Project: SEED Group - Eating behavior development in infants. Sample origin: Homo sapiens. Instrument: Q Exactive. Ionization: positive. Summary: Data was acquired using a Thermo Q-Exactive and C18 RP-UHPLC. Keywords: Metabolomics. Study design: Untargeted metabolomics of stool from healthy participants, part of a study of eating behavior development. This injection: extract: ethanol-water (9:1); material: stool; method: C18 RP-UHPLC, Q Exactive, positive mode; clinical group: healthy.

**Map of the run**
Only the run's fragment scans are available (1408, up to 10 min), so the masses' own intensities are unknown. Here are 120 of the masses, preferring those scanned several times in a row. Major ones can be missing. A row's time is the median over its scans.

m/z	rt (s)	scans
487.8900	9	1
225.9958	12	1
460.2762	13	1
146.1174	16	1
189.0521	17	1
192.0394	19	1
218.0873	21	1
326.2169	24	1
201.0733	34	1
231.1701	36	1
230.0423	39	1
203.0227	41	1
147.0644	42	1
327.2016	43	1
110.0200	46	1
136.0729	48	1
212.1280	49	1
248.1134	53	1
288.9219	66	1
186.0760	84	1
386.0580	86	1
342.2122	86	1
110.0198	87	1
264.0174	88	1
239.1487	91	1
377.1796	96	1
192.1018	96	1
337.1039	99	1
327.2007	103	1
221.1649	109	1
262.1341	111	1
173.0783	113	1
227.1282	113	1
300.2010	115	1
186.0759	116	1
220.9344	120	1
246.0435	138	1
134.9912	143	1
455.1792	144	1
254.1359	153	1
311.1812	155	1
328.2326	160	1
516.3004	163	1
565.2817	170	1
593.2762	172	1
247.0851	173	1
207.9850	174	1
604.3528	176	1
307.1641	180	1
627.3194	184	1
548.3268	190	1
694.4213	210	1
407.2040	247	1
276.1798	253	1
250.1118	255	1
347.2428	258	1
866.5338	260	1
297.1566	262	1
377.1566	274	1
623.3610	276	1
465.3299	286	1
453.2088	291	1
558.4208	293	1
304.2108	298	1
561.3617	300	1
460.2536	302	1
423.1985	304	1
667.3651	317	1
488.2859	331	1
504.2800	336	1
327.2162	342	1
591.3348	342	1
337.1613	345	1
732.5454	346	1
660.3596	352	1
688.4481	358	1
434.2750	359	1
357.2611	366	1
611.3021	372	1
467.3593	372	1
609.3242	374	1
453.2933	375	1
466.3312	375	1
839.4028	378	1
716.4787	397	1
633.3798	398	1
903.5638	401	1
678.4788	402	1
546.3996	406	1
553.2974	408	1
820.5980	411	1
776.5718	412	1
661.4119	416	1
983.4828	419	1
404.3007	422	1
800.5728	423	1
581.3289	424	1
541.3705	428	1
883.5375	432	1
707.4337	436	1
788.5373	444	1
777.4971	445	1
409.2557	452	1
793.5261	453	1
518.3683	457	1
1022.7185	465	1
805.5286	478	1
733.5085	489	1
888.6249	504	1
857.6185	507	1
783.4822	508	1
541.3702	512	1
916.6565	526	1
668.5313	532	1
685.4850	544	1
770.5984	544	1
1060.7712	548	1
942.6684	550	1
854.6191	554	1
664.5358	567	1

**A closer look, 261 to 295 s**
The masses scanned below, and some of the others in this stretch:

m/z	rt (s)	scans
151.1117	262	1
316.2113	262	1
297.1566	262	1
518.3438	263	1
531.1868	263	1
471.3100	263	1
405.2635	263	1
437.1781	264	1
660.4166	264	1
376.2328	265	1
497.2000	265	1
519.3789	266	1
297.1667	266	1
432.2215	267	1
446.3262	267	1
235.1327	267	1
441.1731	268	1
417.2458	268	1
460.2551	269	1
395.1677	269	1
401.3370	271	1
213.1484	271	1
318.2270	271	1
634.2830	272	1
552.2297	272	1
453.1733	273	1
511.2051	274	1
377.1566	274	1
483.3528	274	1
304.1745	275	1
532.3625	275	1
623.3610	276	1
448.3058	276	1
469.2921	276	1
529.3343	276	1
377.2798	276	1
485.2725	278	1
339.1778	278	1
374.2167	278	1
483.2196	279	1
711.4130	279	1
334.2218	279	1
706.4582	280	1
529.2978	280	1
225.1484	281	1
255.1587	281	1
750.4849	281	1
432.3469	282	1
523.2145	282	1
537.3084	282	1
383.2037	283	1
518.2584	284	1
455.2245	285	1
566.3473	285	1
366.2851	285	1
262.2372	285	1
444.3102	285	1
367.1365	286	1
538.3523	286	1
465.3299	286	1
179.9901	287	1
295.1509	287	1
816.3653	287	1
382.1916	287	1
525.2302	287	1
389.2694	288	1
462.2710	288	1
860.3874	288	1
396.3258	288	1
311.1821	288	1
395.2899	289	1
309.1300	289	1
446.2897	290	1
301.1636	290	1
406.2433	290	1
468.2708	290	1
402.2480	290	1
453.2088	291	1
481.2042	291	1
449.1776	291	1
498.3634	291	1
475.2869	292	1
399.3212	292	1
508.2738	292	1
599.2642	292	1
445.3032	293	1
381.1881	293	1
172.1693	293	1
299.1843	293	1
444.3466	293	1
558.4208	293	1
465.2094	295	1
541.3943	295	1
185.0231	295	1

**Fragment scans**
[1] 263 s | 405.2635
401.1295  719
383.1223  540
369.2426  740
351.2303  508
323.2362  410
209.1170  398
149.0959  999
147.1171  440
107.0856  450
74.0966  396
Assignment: C24H37O5+; most likely C24H36O5 as [M+H]+. No structure assigned.
Fragment ions:
369.2426: C24H33O3+ loss of 2 H2O
323.2362: C23H31O+
209.1170: C12H17O3+
149.0959: C10H13O+
147.1171: C11H15+
107.0856: C8H11+

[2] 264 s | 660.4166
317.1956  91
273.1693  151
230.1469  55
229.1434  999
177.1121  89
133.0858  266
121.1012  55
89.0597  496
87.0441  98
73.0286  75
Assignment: C30H62NO14+; most likely C30H58O14 as [M+NH4]+. No structure assigned.
Possible structures for C30H58O14 [M+NH4]+ (probability):
O=C(CCCCCCCCC(=O)OCCOCCOCCOCCOCCO)OCCOCCOCCOCCOCCO (in silico) 0.11
O=C(O)CCCCCCCCC(=O)OCCOCCOCCOCCOCCOCCOCCOCCOCCOCCO (in silico) 0.05
not listed 0.84
Fragment ions:
317.1956: C16H29O6+
273.1693: C14H25O5+
229.1434: C12H21O4+
177.1121: C8H17O4+
121.1012: C9H13+
89.0597: C4H9O2+
87.0441: C4H7O2+
73.0286: C3H5O2+

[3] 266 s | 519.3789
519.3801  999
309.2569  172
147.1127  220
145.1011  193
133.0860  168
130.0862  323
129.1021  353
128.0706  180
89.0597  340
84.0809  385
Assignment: C30H51N2O5+; most likely C30H50N2O5 as [M+H]+. No structure assigned.
Possible structures for C30H50N2O5 [M+H]+ (probability):
CC(CCC(=O)NC(CCCCN)C(=O)O)C1CCC2C3CCC4CC(O)CCC4(C)C3CC(=O)C12C (in silico) 0.07
CC(=CCC(=O)NC(CCCCN)C(=O)O)C1CCC2C3C(O)CC4CC(O)CCC4(C)C3CCC12C (in silico) 0.04
CC(CCC(=O)NC(CCCCN)C(=O)O)C12CCC3C4C(O)CC5CC(O)CCC5(C)C4CCC31C2 0.03
not listed 0.86
Fragment ions:
519.3801: precursor
309.2569: C23H33+
147.1127: C6H15N2O2+
145.1011: C11H13+
130.0862: C6H12NO2+
129.1021: C6H13N2O+
128.0706: C6H10NO2+
84.0809: C5H10N+

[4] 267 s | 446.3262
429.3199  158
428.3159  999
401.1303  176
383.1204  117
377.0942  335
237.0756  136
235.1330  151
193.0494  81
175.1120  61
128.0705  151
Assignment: The ion is C27H44NO4+.
Fragment ions:
428.3159: C27H42NO3+ loss of H2O
235.1330: C14H19O3+
193.0494: C10H9O4+
175.1120: C12H15O+
128.0705: C6H10NO2+

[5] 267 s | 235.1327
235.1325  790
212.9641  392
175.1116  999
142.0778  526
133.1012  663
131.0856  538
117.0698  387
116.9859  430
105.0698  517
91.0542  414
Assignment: The ion is C14H19O3+.
Fragment ions:
235.1325: precursor
175.1116: C12H15O+ loss of C2H4O2
142.0778: C11H10+•
131.0856: C10H11+
117.0698: C9H9+
105.0698: C8H9+
91.0542: C7H7+

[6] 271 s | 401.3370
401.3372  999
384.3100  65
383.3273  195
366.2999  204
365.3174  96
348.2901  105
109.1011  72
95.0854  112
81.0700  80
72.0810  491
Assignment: C22H45N2O4+; most likely C22H44N2O4 as [M+H]+. No structure assigned.
Fragment ions:
401.3372: precursor
384.3100: C22H42NO4+ loss of NH3
383.3273: C22H43N2O3+ loss of H2O
366.2999: C22H40NO3+ loss of H2O + NH3
365.3174: C22H41N2O2+ loss of 2 H2O
348.2901: C22H38NO2+ loss of 2 H2O + NH3
109.1011: C8H13+
95.0854: C7H11+
81.0700: C6H9+
72.0810: C4H10N+

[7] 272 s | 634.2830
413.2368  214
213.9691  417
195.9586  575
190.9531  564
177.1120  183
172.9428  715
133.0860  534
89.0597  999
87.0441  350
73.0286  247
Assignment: By mass alone: 89.0597 C4H9O2+, 87.0441 C4H7O2+, 73.0286 C3H5O2+.

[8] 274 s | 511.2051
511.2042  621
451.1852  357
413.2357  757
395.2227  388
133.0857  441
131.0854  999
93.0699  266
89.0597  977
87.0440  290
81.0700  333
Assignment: Precursor loses C2H4O2 to 451.1852. By mass alone: 131.0854 C10H11+, 93.0699 C7H9+, 89.0597 C4H9O2+, 87.0440 C4H7O2+, 81.0700 C6H9+.

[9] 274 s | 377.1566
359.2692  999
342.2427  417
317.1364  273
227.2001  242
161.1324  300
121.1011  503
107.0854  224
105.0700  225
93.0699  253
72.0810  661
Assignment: C18H26NaO7+; most likely C18H26O7 as [M+Na]+. No structure assigned. This scan alone may not settle the call.
Possible structures for C18H26O7 [M+Na]+ (probability):
CC(=O)OCC(OC(C)=O)C(OC(C)=O)C1CC(C)=C(C)CC1C=O 0.29
COC(=O)C=CCCCCC1C(OC(C)=O)CC(OC(C)=O)C1C=O 0.03
COC(=O)CC=C(C)C(C)C1C=CC(OC(C)=O)C(COC(C)=O)O1 0.03
not listed 0.65
Fragment ions:
317.1364: C16H22NaO5+ loss of C2H4O2
161.1324: C12H17+
121.1011: C9H13+
107.0854: C8H11+
105.0700: C8H9+
93.0699: C7H9+

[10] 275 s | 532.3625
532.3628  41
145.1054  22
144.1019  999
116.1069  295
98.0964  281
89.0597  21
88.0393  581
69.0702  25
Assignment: The ion is best explained as C31H50NO6+.
Fragment ions:
532.3628: precursor
144.1019: C7H14NO2+
116.1069: C6H14NO+
98.0964: C6H12N+
88.0393: C3H6NO2+

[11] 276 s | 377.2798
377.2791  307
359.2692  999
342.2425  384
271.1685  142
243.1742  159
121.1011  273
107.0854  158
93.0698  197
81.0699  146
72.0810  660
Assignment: C22H37N2O3+; most likely C22H36N2O3 as [M+H]+. No structure assigned.
Fragment ions:
377.2791: precursor
359.2692: C22H35N2O2+ loss of H2O
342.2425: C22H32NO2+ loss of H2O + NH3
243.1742: C17H23O+
121.1011: C9H13+
107.0854: C8H11+
93.0698: C7H9+
81.0699: C6H9+
72.0810: C4H10N+

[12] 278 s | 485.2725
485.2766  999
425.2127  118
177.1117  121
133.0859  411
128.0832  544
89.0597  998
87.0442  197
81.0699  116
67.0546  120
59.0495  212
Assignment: By mass alone: 89.0597 C4H9O2+, 87.0442 C4H7O2+, 81.0699 C6H9+, 67.0546 C5H7+, 59.0495 C3H7O+. Tentative formulas, best first: C23H42NaO9+, score 0.09.

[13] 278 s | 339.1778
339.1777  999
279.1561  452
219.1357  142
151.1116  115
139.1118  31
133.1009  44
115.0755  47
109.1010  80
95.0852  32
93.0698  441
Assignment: C16H28NaO6+; most likely C16H28O6 as [M+Na]+. No structure assigned.
Fragment ions:
339.1777: precursor
279.1561: C14H24NaO4+ loss of C2H4O2
219.1357: C12H20NaO2+
151.1116: C10H15O+
139.1118: C9H15O+
115.0755: C6H11O2+
109.1010: C8H13+
95.0852: C7H11+
93.0698: C7H9+

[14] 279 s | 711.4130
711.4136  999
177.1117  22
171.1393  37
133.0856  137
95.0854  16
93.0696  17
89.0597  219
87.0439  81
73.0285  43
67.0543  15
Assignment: C32H64NaO15+; most likely C32H64O15 as [M+Na]+. No structure assigned. This ion alone may not settle the call.
Fragment ions:
711.4136: precursor
177.1117: C8H17O4+
95.0854: C7H11+
93.0696: C7H9+
89.0597: C4H9O2+
87.0439: C4H7O2+
73.0285: C3H5O2+
67.0543: C5H7+

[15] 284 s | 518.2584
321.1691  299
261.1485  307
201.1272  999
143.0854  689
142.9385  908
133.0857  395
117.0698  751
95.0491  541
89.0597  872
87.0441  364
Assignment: C24H40NO11+; most likely C24H36O11 as [M+NH4]+. No structure assigned.
Fragment ions:
321.1691: C18H25O5+
261.1485: C16H21O3+
201.1272: C14H17O+
143.0854: C11H11+
117.0698: C9H9+
95.0491: C6H7O+
89.0597: C4H9O2+
87.0441: C4H7O2+

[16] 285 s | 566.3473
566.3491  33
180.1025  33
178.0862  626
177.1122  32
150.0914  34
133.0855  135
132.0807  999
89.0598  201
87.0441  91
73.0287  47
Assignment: By mass alone: 132.0807 C9H10N+, 89.0598 C4H9O2+, 87.0441 C4H7O2+.

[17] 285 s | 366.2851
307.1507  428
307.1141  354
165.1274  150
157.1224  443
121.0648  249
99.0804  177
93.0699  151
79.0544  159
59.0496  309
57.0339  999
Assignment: C18H40NO6+; most likely C18H36O6 as [M+NH4]+. No structure assigned.
Possible structures for C18H36O6 [M+NH4]+ (probability):
1,5,9,13,17,21-hexaoxacyclotetracosane, C1COCCCOCCCOCCCOCCCOCCCOC1 0.08
CC1COC(C)COC(C)COC(C)COC(C)COC(C)CO1 0.06
C=CCOCC(C)OCC(C)OCC(C)OCC(C)OCC(C)O 0.04
not listed 0.82
Fragment ions:
165.1274: C11H17O+
157.1224: C9H17O2+
121.0648: C8H9O+
99.0804: C6H11O+
93.0699: C7H9+
79.0544: C6H7+
59.0496: C3H7O+
57.0339: C3H5O+

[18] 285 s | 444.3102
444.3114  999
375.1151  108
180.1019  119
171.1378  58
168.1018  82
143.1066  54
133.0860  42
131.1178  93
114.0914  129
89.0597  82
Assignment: Ion formula probably C27H42NO4+.
Fragment ions:
444.3114: precursor
180.1019: C10H14NO2+
171.1378: C10H19O2+
168.1018: C9H14NO2+
143.1066: C8H15O2+
114.0914: C6H12NO+

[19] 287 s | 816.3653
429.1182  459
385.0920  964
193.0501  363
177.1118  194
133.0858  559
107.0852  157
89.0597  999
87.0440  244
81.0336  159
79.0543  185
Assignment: C38H58NO18+; most likely C38H54O18 as [M+NH4]+. No structure assigned.
Fragment ions:
429.1182: C22H21O9+
385.0920: C20H17O8+
193.0501: C10H9O4+
177.1118: C8H17O4+
107.0852: C8H11+
89.0597: C4H9O2+
87.0440: C4H7O2+
81.0336: C5H5O+
79.0543: C6H7+

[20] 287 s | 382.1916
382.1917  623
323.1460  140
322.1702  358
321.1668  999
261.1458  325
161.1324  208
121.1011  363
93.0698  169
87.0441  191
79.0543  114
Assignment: C18H30NaO7+; most likely C18H30O7 as [M+Na]+. No structure assigned. The selected precursor is its M+1 isotope peak.

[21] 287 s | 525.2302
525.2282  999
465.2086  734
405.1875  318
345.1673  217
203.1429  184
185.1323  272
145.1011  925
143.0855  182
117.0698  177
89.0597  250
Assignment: C24H38NaO11+; most likely C24H38O11 as [M+Na]+. No structure assigned.
Fragment ions:
525.2282: precursor
465.2086: C22H34NaO9+ loss of C2H4O2
405.1875: C20H30NaO7+
345.1673: C18H26NaO5+
203.1429: C14H19O+
185.1323: C14H17+
145.1011: C11H13+
143.0855: C11H11+
117.0698: C9H9+
89.0597: C4H9O2+

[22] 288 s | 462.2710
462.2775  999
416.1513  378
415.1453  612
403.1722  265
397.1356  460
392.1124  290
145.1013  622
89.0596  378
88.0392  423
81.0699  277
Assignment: By mass alone: 145.1013 C11H13+, 89.0596 C4H9O2+, 88.0392 C3H6NO2+, 81.0699 C6H9+.

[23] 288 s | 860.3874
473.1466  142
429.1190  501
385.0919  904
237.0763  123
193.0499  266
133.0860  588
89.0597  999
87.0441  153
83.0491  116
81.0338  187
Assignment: C40H62NO19+; most likely C40H58O19 as [M+NH4]+. No structure assigned.
Fragment ions:
473.1466: C27H23NO7+•
429.1190: C22H21O9+
385.0919: C20H17O8+
237.0763: C12H13O5+
193.0499: C10H9O4+
89.0597: C4H9O2+
87.0441: C4H7O2+
83.0491: C5H7O+
81.0338: C5H5O+

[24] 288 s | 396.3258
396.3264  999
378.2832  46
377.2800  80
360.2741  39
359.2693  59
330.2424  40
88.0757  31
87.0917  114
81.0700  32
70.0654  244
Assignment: Ion formula probably C27H42NO+.

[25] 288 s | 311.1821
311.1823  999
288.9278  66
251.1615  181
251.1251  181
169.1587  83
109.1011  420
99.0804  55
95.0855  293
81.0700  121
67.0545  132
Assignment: C15H28NaO5+; most likely C15H28O5 as [M+Na]+. No structure assigned. This scan alone may not settle the call.
Fragment ions:
311.1823: precursor
251.1615: C13H24NaO3+ loss of C2H4O2
251.1251: C12H20NaO4+ loss of C3H8O
169.1587: C11H21O+
109.1011: C8H13+
99.0804: C6H11O+
95.0855: C7H11+
81.0700: C6H9+
67.0545: C5H7+

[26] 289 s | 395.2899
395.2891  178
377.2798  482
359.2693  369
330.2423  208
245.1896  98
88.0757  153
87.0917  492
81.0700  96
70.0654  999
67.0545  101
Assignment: C22H39N2O4+; most likely C22H38N2O4 as [M+H]+. No structure assigned.
Fragment ions:
395.2891: precursor
377.2798: C22H37N2O3+ loss of H2O
359.2693: C22H35N2O2+ loss of 2 H2O
330.2423: C21H32NO2+
245.1896: C17H25O+
88.0757: C4H10NO+
87.0917: C4H11N2+
81.0700: C6H9+
70.0654: C4H8N+
67.0545: C5H7+

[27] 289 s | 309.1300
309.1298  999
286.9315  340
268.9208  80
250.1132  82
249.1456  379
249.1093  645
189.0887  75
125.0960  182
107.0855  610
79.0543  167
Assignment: Ion formula probably C14H22NaO6+. This ion alone may not settle the call.
Fragment ions:
309.1298: precursor
249.1093: C12H18NaO4+ loss of C2H4O2
189.0887: C10H14NaO2+
125.0960: C8H13O+
107.0855: C8H11+
79.0543: C6H7+

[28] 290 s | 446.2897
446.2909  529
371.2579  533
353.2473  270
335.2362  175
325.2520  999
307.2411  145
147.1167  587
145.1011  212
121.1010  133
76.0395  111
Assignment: C26H40NO5+; most likely C26H39NO5 as [M+H]+. No structure assigned.
Fragment ions:
446.2909: precursor
371.2579: C24H35O3+ loss of C2H5NO2
353.2473: C24H33O2+ loss of C2H7NO3
335.2362: C24H31O+
325.2520: C23H33O+
307.2411: C23H31+
147.1167: C11H15+
145.1011: C11H13+
121.1010: C9H13+
76.0395: C2H6NO2+

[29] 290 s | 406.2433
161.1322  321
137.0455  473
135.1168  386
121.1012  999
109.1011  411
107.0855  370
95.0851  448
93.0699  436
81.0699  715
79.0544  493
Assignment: C19H36NO8+; most likely C19H32O8 as [M+NH4]+. No structure assigned.
Fragment ions:
161.1322: C12H17+
135.1168: C10H15+
121.1012: C9H13+
109.1011: C8H13+
107.0855: C8H11+
95.0851: C7H11+
93.0699: C7H9+
81.0699: C6H9+
79.0544: C6H7+

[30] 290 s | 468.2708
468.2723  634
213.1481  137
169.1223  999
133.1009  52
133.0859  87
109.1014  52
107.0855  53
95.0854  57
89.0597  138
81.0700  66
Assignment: Comes out with scan 28, and together they fit one molecule, C26H39NO5, as [M+H]+ there and [M+Na]+ here. That would make the ion C26H39NNaO5+.
Fragment ions:
468.2723: precursor
213.1481: C12H21O3+
169.1223: C10H17O2+
109.1014: C8H13+
107.0855: C8H11+
95.0854: C7H11+
81.0700: C6H9+

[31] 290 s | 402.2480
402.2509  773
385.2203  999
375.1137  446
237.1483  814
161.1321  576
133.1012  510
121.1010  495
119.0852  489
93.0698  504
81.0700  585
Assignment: Ion formula probably C20H36NO7+. This scan alone may not settle the call.
Fragment ions:
402.2509: precursor
237.1483: C14H21O3+
161.1321: C12H17+
121.1010: C9H13+
119.0852: C9H11+
93.0698: C7H9+
81.0700: C6H9+

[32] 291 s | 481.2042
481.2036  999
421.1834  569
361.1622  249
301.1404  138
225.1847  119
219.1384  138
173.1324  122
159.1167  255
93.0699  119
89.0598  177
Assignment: C22H34NaO10+; most likely C22H34O10 as [M+Na]+. No structure assigned.
Fragment ions:
481.2036: precursor
421.1834: C20H30NaO8+ loss of C2H4O2
361.1622: C18H26NaO6+
301.1404: C16H22NaO4+
225.1847: C14H25O2+
219.1384: C14H19O2+
173.1324: C13H17+
159.1167: C12H15+
93.0699: C7H9+
89.0598: C4H9O2+

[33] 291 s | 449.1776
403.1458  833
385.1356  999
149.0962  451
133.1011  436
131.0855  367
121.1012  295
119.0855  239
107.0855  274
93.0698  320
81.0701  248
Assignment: By mass alone: 149.0962 C10H13O+, 131.0855 C10H11+, 121.1012 C9H13+, 119.0855 C9H11+, 107.0855 C8H11+, 93.0698 C7H9+, 81.0701 C6H9+.

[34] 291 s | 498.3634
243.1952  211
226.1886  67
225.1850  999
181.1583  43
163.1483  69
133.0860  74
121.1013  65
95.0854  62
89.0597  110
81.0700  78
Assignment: C24H52NO9+; most likely C24H48O9 as [M+NH4]+. No structure assigned. Class: Fatty Acyls.
Fragment ions:
243.1952: C14H27O3+
225.1850: C14H25O2+
181.1583: C12H21O+
163.1483: C12H19+
121.1013: C9H13+
95.0854: C7H11+
89.0597: C4H9O2+
81.0700: C6H9+

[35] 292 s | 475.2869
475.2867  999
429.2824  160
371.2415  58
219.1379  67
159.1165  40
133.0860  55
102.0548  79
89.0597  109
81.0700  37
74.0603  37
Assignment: Ion formula probably C28H43O4S+. This scan alone may not settle the call.
Fragment ions:
475.2867: precursor
429.2824: C27H41O2S+ loss of CH2O2
371.2415: C24H35OS+
219.1379: C14H19O2+
159.1165: C12H15+
81.0700: C6H9+

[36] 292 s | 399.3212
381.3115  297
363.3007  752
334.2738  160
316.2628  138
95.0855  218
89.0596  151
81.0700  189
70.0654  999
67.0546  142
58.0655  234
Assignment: C22H43N2O4+; most likely C22H42N2O4 as [M+H]+. No structure assigned.
Fragment ions:
381.3115: C22H41N2O3+ loss of H2O
363.3007: C22H39N2O2+ loss of 2 H2O
334.2738: C21H36NO2+
316.2628: C21H34NO+
95.0855: C7H11+
81.0700: C6H9+
70.0654: C4H8N+
67.0546: C5H7+
58.0655: C3H8N+

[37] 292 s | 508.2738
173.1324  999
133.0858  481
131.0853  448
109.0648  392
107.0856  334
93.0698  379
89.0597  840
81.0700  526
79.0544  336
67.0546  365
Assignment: C23H42NO11+; most likely C23H38O11 as [M+NH4]+. No structure assigned. Class: Carboxylic acids and derivatives.
Fragment ions:
173.1324: C13H17+
131.0853: C10H11+
109.0648: C7H9O+
107.0856: C8H11+
93.0698: C7H9+
89.0597: C4H9O2+
81.0700: C6H9+
79.0544: C6H7+
67.0546: C5H7+

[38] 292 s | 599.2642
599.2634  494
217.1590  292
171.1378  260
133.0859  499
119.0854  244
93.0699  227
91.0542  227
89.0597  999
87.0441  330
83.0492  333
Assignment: Tentative formulas, best first: C36H39O8+, score 0.53. If right, neutral C36H38O8, [M+H]+. Under C36H39O8+: peaks explained: 217.1590 C15H21O+, 171.1378 C10H19O2+, 119.0854 C9H11+, 93.0699 C7H9+, 91.0542 C7H7+, 87.0441 C4H7O2+, 83.0492 C5H7O+.

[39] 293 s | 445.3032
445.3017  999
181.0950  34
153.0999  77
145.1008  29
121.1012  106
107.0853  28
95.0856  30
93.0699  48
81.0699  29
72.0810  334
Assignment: Ion formula probably C24H42N2NaO4+. This scan alone may not settle the call.
Fragment ions:
445.3017: precursor
181.0950: C7H14N2NaO2+
153.0999: C6H14N2NaO+
145.1008: C11H13+
121.1012: C9H13+
107.0853: C8H11+
95.0856: C7H11+
93.0699: C7H9+
81.0699: C6H9+
72.0810: C4H10N+

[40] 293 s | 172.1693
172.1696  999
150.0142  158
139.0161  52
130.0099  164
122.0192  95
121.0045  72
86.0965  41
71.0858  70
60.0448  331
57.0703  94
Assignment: C10H22NO+; most likely C10H21NO as [M+H]+. No structure assigned.

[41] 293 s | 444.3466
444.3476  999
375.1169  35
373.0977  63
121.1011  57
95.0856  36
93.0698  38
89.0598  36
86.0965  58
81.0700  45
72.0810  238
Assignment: The ion is C28H46NO3+.
Fragment ions:
444.3476: precursor
121.1011: C9H13+
95.0856: C7H11+
93.0698: C7H9+
86.0965: C5H12N+
81.0700: C6H9+
72.0810: C4H10N+

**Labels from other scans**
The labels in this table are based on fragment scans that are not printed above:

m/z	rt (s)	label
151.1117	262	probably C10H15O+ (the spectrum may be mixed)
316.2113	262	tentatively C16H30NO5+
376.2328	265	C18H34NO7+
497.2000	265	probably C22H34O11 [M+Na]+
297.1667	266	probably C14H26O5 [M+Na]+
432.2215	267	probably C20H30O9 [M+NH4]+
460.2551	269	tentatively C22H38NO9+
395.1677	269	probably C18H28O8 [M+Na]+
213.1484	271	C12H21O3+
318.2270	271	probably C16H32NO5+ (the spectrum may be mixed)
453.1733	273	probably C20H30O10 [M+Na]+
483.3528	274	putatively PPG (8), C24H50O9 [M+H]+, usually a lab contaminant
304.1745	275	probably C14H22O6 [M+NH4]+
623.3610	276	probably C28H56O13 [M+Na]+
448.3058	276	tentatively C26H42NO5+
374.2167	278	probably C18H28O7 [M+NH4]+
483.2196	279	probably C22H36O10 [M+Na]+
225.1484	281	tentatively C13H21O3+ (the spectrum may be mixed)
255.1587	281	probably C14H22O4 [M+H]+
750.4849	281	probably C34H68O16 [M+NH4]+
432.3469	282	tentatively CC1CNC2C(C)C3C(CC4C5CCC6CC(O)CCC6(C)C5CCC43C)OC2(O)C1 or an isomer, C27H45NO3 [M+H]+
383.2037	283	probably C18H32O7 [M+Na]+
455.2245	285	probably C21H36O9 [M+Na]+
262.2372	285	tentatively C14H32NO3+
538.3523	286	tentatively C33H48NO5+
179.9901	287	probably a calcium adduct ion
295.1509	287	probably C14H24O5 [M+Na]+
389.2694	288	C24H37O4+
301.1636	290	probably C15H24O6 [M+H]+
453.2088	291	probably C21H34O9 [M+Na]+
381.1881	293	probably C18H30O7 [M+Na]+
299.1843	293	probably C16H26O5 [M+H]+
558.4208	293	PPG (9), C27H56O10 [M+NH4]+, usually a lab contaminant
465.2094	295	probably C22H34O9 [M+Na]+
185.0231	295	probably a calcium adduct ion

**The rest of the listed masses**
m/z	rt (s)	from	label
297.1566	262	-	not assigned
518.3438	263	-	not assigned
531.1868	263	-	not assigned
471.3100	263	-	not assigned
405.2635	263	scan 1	probably C24H36O5 [M+H]+
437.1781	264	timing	probably [M+Na]+ of the molecule that gives 432.2215 (C20H30O9)
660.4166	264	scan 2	probably C30H58O14 [M+NH4]+
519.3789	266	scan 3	probably C30H50N2O5 [M+H]+
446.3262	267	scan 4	C27H44NO4+
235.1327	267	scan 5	C14H19O3+
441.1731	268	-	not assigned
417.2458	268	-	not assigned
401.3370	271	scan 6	probably C22H44N2O4 [M+H]+
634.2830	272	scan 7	not assigned
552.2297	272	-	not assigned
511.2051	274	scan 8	not assigned
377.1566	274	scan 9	probably C18H26O7 [M+Na]+
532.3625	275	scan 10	C31H50NO6+
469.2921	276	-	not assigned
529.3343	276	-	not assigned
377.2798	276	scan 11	probably C22H36N2O3 [M+H]+
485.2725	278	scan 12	not assigned
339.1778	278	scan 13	probably C16H28O6 [M+Na]+
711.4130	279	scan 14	probably C32H64O15 [M+Na]+
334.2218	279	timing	probably [M+NH4]+ of the molecule that gives 339.1778 (C16H28O6)
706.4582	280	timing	probably [M+NH4]+ of the molecule that gives 711.4130 (C32H64O15)
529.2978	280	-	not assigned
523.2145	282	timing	probably [M+Na]+ of the molecule that gives 518.2584 (C24H36O11)
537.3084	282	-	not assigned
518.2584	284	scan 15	probably C24H36O11 [M+NH4]+
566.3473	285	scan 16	not assigned
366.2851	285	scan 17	probably C18H36O6 [M+NH4]+
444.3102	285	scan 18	tentatively C27H42NO4+
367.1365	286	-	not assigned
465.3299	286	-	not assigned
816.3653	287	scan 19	probably C38H54O18 [M+NH4]+
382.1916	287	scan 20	perhaps an isotope peak of C18H30NaO7+
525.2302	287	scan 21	probably C24H38O11 [M+Na]+
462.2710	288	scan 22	not assigned
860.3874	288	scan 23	probably C40H58O19 [M+NH4]+
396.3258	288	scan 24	tentatively C27H42NO+
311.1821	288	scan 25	probably C15H28O5 [M+Na]+
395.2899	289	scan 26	probably C22H38N2O4 [M+H]+
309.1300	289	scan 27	tentatively C14H22NaO6+
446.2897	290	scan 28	probably C26H39NO5 [M+H]+
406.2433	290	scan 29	probably C19H32O8 [M+NH4]+
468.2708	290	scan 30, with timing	probably [M+Na]+ of the molecule that gives 446.2897 (C26H39NO5)
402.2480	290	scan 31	tentatively C20H36NO7+
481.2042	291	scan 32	probably C22H34O10 [M+Na]+
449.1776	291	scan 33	not assigned
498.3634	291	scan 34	probably C24H48O9 [M+NH4]+
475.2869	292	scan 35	tentatively C28H43O4S+
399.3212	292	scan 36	probably C22H42N2O4 [M+H]+
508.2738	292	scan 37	probably C23H38O11 [M+NH4]+
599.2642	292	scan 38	not assigned
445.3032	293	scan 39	tentatively C24H42N2NaO4+
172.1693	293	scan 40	probably C10H21NO [M+H]+
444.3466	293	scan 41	C28H46NO3+
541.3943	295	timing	probably [M+H]+ of the molecule that gives 558.4208 (PPG (9)), usually a lab contaminant

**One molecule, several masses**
- At 267 s, 2 masses probably come from one molecule, C20H30O9: 432.2215 [M+NH4]+ and 437.1781 [M+Na]+.
- At 278 s, 2 masses probably come from one molecule, C16H28O6: 339.1778 [M+Na]+ and 334.2218 [M+NH4]+.
- At 279 s, 2 masses probably come from one molecule, C32H64O15: 711.4130 [M+Na]+ and 706.4582 [M+NH4]+.
- At 284 s, 2 masses probably come from one molecule, C24H36O11: 518.2584 [M+NH4]+ and 523.2145 [M+Na]+.
- At 290 s, 2 masses probably come from one molecule, C26H39NO5: 446.2897 [M+H]+ and 468.2708 [M+Na]+.
- At 293 s, 2 masses probably come from one molecule, PPG (9) (C27H56O10), usually a lab contaminant: 558.4208 [M+NH4]+ and 541.3943 [M+H]+.